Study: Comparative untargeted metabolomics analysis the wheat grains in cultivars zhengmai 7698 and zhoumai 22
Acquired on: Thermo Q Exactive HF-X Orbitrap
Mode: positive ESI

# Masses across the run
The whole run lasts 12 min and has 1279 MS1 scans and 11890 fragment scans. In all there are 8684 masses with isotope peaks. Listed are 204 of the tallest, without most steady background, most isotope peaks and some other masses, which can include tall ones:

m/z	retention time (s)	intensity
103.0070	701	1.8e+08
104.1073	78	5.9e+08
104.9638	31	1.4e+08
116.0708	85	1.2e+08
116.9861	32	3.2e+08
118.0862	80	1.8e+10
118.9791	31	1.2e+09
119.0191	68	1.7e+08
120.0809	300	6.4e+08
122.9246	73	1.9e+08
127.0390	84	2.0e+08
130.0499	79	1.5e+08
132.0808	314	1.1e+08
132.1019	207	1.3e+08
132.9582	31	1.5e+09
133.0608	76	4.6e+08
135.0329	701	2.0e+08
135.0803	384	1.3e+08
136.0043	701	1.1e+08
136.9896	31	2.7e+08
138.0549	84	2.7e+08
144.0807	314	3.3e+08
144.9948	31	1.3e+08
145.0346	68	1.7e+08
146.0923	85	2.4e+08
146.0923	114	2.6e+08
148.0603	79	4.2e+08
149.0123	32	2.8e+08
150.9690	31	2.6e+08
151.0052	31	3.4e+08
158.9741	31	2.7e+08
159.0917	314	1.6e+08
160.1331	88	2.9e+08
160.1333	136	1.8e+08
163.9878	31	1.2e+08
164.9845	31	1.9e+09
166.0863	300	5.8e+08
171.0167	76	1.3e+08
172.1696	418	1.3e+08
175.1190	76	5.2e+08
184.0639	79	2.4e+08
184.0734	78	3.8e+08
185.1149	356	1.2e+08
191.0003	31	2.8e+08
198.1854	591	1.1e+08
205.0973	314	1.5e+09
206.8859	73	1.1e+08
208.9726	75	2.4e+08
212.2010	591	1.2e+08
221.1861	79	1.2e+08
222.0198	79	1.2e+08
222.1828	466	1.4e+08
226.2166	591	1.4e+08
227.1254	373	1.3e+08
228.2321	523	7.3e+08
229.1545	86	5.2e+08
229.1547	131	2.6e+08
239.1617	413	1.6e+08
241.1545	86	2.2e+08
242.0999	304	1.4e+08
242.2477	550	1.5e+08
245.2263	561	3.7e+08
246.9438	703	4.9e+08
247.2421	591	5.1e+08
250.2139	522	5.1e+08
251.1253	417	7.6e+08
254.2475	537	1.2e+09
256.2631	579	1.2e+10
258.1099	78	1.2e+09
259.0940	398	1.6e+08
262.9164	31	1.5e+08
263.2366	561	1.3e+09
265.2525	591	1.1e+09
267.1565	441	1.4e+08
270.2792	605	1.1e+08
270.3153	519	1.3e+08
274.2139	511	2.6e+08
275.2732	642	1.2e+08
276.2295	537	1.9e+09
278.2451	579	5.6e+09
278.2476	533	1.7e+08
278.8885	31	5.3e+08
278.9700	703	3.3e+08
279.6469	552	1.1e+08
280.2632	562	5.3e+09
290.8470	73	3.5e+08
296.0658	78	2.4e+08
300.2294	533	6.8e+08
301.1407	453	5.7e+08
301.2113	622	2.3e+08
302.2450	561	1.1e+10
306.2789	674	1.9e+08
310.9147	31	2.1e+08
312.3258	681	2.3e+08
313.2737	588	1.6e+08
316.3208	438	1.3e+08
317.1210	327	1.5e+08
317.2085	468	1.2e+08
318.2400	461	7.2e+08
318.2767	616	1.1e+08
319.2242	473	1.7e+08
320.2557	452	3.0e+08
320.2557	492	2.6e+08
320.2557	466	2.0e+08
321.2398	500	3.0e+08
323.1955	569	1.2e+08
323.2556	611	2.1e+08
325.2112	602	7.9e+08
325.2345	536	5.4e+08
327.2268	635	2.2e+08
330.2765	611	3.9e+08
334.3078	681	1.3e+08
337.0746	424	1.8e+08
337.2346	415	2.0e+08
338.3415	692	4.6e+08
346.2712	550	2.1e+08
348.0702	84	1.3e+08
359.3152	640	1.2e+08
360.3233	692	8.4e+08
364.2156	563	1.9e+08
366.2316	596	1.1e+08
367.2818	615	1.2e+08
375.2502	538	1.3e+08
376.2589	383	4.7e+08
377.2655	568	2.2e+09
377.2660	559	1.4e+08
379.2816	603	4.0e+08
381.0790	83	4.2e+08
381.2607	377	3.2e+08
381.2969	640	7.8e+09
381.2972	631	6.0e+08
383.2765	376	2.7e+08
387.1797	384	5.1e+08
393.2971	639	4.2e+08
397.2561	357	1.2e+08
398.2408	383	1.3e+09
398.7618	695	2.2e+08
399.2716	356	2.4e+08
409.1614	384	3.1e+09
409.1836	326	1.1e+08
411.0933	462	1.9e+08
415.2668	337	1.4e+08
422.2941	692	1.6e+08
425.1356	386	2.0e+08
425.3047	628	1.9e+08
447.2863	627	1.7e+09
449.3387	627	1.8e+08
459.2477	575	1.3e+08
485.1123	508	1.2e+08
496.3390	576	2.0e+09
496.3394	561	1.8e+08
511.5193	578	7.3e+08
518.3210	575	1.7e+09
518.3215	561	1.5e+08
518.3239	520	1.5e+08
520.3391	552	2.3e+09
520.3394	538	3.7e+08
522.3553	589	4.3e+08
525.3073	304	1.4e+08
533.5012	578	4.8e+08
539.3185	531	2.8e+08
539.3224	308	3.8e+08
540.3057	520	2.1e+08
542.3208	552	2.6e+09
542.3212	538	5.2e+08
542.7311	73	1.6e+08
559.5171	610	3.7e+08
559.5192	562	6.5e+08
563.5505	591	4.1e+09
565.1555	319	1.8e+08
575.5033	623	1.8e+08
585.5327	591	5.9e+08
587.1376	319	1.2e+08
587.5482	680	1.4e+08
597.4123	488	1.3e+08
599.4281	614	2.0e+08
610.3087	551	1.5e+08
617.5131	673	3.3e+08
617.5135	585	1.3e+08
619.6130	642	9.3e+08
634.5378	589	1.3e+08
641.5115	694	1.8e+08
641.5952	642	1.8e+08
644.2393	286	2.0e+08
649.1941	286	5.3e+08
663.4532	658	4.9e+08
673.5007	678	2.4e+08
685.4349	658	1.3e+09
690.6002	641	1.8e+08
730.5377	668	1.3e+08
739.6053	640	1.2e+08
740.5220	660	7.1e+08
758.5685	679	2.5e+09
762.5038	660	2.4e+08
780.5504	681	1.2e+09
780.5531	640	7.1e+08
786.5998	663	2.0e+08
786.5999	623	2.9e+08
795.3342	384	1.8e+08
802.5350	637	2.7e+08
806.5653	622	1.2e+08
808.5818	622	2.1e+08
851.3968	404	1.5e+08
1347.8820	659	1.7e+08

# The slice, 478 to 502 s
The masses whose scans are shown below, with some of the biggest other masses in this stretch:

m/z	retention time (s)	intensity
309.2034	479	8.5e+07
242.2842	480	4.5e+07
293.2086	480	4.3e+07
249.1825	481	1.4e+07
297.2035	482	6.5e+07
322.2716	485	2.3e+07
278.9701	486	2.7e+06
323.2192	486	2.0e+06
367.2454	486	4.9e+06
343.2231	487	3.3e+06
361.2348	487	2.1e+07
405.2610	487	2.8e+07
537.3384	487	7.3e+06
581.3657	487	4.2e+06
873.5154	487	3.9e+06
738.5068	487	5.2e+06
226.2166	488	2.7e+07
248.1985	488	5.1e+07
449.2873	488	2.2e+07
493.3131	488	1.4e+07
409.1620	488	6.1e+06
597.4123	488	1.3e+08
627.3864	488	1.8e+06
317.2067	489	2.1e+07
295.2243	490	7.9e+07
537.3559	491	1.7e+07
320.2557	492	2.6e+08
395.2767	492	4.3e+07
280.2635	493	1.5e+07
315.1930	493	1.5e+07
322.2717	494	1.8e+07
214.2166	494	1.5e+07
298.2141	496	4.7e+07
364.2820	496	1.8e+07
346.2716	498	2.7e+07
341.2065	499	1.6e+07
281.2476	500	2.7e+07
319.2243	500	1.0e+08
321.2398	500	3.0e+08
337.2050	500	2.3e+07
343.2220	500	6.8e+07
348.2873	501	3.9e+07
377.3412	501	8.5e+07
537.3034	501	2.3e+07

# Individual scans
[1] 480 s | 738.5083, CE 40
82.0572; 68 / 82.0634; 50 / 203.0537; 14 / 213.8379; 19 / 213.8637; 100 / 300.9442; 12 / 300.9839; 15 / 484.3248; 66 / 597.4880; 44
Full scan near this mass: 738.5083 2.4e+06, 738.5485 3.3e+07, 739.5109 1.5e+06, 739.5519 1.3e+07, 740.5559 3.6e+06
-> Composition C41H73NO8P+; not identified further. A better scan would help confirm this. The spectrum may be mixed.

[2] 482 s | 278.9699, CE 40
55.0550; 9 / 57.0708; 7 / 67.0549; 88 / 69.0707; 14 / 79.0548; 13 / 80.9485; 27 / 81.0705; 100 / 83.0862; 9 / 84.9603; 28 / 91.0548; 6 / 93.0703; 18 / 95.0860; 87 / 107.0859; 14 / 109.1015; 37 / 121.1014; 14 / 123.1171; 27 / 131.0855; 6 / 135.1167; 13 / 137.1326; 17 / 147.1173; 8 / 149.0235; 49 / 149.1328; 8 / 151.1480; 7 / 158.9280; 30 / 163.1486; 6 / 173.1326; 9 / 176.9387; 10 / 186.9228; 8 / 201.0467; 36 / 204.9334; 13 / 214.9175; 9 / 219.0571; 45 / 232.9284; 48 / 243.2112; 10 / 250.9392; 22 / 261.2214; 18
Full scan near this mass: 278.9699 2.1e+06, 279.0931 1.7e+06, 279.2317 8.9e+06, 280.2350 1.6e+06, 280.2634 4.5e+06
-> Precursor loses C2H6O to 232.9284. By mass alone: 69.0707 C5H9+, 67.0549 C5H7+, 55.0550 C4H7+. No formula scored well. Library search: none. The spectrum may be mixed.

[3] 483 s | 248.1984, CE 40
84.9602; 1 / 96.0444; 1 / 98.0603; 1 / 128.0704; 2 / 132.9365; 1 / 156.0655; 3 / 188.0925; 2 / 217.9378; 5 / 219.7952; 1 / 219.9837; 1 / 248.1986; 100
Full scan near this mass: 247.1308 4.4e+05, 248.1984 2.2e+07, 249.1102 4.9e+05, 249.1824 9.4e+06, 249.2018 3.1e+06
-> Composition C14H27NNaO+; not identified further. This ion alone may not settle the call.

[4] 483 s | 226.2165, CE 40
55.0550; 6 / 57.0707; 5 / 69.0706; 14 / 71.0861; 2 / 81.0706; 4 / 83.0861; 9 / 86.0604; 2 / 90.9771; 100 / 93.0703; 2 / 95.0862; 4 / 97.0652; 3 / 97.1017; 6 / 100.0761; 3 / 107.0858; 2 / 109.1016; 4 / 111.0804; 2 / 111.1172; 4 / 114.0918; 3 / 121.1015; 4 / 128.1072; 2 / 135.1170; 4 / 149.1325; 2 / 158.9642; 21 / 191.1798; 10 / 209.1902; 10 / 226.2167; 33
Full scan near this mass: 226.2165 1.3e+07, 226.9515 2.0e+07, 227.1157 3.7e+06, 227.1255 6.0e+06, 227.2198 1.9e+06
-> Composition C14H28NO+; not identified further. Much of the strong signal is not assigned to this ion. The spectrum may be mixed.

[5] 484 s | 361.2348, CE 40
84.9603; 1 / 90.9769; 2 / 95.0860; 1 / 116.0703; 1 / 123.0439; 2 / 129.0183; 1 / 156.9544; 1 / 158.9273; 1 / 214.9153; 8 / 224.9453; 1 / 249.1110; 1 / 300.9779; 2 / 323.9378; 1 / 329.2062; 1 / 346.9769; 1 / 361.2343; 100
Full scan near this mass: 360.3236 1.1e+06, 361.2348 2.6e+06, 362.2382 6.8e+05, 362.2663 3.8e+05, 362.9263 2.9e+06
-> Ion formula probably C20H34NaO4+. A better scan would help confirm this.

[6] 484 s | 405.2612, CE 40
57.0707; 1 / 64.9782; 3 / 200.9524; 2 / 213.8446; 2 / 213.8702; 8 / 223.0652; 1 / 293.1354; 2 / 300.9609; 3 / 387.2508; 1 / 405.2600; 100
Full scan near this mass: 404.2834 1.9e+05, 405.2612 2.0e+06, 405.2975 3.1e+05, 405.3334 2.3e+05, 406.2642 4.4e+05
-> Ion formula probably C22H38NaO5+.

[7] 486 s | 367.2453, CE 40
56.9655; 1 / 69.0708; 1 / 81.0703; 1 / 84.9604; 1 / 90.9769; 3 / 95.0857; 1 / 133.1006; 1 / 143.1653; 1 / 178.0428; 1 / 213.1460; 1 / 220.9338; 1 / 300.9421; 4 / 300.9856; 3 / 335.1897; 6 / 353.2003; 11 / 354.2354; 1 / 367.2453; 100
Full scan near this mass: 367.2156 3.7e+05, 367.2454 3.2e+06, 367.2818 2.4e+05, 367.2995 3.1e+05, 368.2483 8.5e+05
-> By mass alone: 95.0857 C7H11+, 81.0703 C6H9+, 69.0708 C5H9+. No formula scored well. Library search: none.

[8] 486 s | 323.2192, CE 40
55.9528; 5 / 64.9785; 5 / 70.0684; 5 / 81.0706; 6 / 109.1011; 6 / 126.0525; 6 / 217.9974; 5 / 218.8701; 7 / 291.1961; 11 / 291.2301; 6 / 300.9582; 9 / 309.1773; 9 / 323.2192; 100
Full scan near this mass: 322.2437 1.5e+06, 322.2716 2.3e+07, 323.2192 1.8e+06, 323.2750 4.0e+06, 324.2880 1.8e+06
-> Ion formula probably C17H32NaO4+. This ion alone may not settle the call. The spectrum may be mixed.

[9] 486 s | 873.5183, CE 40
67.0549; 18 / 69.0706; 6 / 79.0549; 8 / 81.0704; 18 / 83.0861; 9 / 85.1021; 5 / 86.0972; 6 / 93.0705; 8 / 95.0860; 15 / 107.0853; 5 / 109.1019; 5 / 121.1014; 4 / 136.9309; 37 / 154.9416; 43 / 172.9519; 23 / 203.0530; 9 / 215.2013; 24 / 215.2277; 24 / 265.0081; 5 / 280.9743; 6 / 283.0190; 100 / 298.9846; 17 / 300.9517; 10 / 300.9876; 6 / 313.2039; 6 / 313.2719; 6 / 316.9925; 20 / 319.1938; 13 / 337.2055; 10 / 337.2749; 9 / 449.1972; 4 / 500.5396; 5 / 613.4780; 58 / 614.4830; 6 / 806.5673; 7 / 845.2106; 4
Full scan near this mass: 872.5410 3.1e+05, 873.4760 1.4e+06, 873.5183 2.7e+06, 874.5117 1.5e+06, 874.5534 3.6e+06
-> By mass alone: 107.0853 C8H11+, 95.0860 C7H11+, 93.0705 C7H9+, 86.0972 C5H12N+, 83.0861 C6H11+, 81.0704 C6H9+, 79.0549 C6H7+, 69.0706 C5H9+, 67.0549 C5H7+. No formula scored well. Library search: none.

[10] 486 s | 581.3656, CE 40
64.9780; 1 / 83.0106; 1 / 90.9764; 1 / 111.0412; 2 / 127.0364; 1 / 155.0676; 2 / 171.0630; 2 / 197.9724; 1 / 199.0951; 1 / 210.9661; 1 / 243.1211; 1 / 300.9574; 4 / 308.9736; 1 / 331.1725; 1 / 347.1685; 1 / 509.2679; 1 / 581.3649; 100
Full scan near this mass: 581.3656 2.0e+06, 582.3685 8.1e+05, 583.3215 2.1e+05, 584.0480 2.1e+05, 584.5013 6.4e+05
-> Composition C30H54NaO9+; not identified further.
Peaks: 83.0106 C2H4NaO2+; 111.0412 C4H8NaO2+; 127.0364 C4H8NaO3+; 155.0676 C6H12NaO3+; 171.0630 C6H12NaO4+; 199.0951 C8H16NaO4+; 243.1211 C10H20NaO5+; 331.1725 C14H28NaO7+; 347.1685 C14H28NaO8+; 581.3649 C30H54NaO9+ precursor

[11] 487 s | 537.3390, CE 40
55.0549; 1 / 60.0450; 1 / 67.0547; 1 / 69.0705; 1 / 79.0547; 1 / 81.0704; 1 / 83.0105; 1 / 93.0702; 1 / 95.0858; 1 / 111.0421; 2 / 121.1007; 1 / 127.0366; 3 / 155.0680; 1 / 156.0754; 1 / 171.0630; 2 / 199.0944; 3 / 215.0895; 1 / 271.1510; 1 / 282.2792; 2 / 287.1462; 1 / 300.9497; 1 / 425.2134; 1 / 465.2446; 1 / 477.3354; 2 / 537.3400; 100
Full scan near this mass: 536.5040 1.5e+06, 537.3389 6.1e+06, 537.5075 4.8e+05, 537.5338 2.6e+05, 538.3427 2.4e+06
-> Ion C28H50NaO8+, likely [M+Na]+ of C28H50O8; structure open.
Peaks: 55.0549 C4H7+; 67.0547 C5H7+; 69.0705 C5H9+; 79.0547 C6H7+; 81.0704 C6H9+; 83.0105 C2H4NaO2+; 93.0702 C7H9+; 95.0858 C7H11+; 111.0421 C4H8NaO2+; 121.1007 C9H13+; 127.0366 C4H8NaO3+; 155.0680 C6H12NaO3+; 171.0630 C6H12NaO4+; 199.0944 C8H16NaO4+; 215.0895 C8H16NaO5+; 287.1462 C12H24NaO6+; 537.3400 C28H50NaO8+ precursor
Structure candidates for C28H50O8 [M+Na]+, most likely first: CC(C)(C)CC(C)(C)c1ccc(OCCOCCOCCOCCOCCOCCOCCO)cc1: 0.49; CCCCCC(C)(C)c1ccc(OCCOCCOCCOCCOCCOCCOCCO)cc1: 0.05; something else: 0.46

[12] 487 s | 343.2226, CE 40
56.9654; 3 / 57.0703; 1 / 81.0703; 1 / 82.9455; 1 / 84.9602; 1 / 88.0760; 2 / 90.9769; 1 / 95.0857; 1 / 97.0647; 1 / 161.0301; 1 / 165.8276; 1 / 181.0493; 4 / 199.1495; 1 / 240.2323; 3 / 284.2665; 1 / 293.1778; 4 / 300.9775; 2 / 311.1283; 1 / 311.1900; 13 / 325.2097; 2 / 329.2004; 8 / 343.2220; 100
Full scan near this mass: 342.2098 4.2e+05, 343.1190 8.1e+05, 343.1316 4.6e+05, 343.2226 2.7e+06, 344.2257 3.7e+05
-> Ion formula probably C17H31N2O5+. The call may need more than this one scan.

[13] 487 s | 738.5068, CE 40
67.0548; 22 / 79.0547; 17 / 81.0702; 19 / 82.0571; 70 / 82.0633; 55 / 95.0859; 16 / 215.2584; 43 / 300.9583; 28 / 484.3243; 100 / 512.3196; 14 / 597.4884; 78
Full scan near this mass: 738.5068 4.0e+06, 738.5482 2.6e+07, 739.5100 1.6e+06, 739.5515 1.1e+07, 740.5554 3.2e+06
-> Composition C41H73NO8P+; not identified further. The spectrum may be mixed.

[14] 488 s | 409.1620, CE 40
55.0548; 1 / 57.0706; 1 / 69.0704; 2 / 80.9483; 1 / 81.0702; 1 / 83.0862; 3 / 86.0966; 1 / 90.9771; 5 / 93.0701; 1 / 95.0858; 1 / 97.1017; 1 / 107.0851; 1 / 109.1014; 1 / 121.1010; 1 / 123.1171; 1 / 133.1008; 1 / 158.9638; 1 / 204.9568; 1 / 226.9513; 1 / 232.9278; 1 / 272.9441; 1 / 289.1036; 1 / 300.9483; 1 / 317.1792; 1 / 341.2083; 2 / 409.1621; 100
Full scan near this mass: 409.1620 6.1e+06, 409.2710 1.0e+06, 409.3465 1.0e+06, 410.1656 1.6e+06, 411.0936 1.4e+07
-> By mass alone: 133.1008 C10H13+, 123.1171 C9H15+, 121.1010 C9H13+, 109.1014 C8H13+, 107.0851 C8H11+, 97.1017 C7H13+, 95.0858 C7H11+, 93.0701 C7H9+, 86.0966 C5H12N+, 83.0862 C6H11+, 81.0702 C6H9+, 69.0704 C5H9+, 57.0706 C4H9+, 55.0548 C4H7+. Possible markers: 86.0966 (leucine or isoleucine immonium). No formula scored well. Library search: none.

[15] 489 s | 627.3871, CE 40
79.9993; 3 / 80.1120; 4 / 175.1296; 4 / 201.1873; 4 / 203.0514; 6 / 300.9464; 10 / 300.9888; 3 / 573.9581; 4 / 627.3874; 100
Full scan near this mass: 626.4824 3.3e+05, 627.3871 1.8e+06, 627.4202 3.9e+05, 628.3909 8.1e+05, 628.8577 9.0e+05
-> Ion formula probably C35H56NaO8+. This ion alone may not settle the call.

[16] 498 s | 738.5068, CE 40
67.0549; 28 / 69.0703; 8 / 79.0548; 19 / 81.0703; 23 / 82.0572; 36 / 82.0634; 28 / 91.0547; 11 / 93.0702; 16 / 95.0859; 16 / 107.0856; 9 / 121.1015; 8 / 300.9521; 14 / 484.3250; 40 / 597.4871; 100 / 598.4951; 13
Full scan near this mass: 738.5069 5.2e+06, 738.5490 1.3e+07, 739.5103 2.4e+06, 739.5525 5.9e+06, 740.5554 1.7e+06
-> Composition C41H73NO8P+; not identified further. The spectrum may be mixed.

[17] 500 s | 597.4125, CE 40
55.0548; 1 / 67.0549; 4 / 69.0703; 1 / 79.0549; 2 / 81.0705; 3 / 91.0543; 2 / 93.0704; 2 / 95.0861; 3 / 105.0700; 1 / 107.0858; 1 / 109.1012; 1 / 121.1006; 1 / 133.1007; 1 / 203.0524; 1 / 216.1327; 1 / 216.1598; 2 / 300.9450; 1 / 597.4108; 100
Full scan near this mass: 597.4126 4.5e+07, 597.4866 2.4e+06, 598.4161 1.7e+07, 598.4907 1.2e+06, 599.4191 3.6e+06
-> Tentatively Stigmasterol glucoside, CCC(C=CC(C)C1CCC2C3CC=C4CC(OC5OC(CO)C(O)C(O)C5O)CCC4(C)C3CCC12C)C(C)C or a related isomer (C35H58O6, [M+Na]+). A better scan would help confirm this.
Peaks: 55.0548 C4H7+; 67.0549 C5H7+; 69.0703 C5H9+; 79.0549 C6H7+; 81.0705 C6H9+; 91.0543 C7H7+; 93.0704 C7H9+; 95.0861 C7H11+; 105.0700 C8H9+; 107.0858 C8H11+; 109.1012 C8H13+; 121.1006 C9H13+; 133.1007 C10H13+; 203.0524 C6H12NaO6+; 597.4108 C35H58NaO6+ precursor
Structure candidates for C35H58O6 [M+Na]+, most likely first: Stigmasterol glucoside, CCC(C=CC(C)C1CCC2C3CC=C4CC(OC5OC(CO)C(O)C(O)C5O)CCC4(C)C3CCC12C)C(C)C: 0.32; something else: 0.68

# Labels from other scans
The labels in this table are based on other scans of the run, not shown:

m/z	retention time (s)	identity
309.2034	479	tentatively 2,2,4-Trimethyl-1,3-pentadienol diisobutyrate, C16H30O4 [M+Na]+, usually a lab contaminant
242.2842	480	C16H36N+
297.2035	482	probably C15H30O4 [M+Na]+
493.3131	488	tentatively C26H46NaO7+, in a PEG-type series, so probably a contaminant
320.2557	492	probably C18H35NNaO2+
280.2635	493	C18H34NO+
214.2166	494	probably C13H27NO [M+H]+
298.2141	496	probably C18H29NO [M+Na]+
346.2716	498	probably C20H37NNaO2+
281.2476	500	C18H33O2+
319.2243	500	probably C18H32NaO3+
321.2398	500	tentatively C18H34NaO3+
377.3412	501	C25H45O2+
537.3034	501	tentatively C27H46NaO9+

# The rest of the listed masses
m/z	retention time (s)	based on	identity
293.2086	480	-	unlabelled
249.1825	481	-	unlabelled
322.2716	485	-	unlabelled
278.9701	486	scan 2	unlabelled
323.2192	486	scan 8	tentatively C17H32NaO4+ (the spectrum may be mixed)
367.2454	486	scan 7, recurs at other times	unlabelled (perhaps background, or a peak's tail)
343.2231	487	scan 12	tentatively C17H31N2O5+
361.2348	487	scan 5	tentatively C20H34NaO4+, in a PEG-type series, so probably a contaminant
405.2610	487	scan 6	tentatively C22H38NaO5+, in a PEG-type series, so probably a contaminant
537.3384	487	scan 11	probably C28H50O8 [M+Na]+
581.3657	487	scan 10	C30H54NaO9+
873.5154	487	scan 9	unlabelled
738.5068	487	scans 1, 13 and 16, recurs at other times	probably C41H73NO8P+ (the spectrum may be mixed) (perhaps background, or a peak's tail)
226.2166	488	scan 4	probably C14H28NO+ (the spectrum may be mixed)
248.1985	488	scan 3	probably C14H27NNaO+
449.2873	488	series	likely an ethoxylated polymer, in a series with steps of C2H4O
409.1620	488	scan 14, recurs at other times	unlabelled (perhaps background, or a peak's tail)
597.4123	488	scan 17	tentatively Stigmasterol glucoside or an isomer, C35H58O6 [M+Na]+
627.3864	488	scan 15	tentatively C35H56NaO8+
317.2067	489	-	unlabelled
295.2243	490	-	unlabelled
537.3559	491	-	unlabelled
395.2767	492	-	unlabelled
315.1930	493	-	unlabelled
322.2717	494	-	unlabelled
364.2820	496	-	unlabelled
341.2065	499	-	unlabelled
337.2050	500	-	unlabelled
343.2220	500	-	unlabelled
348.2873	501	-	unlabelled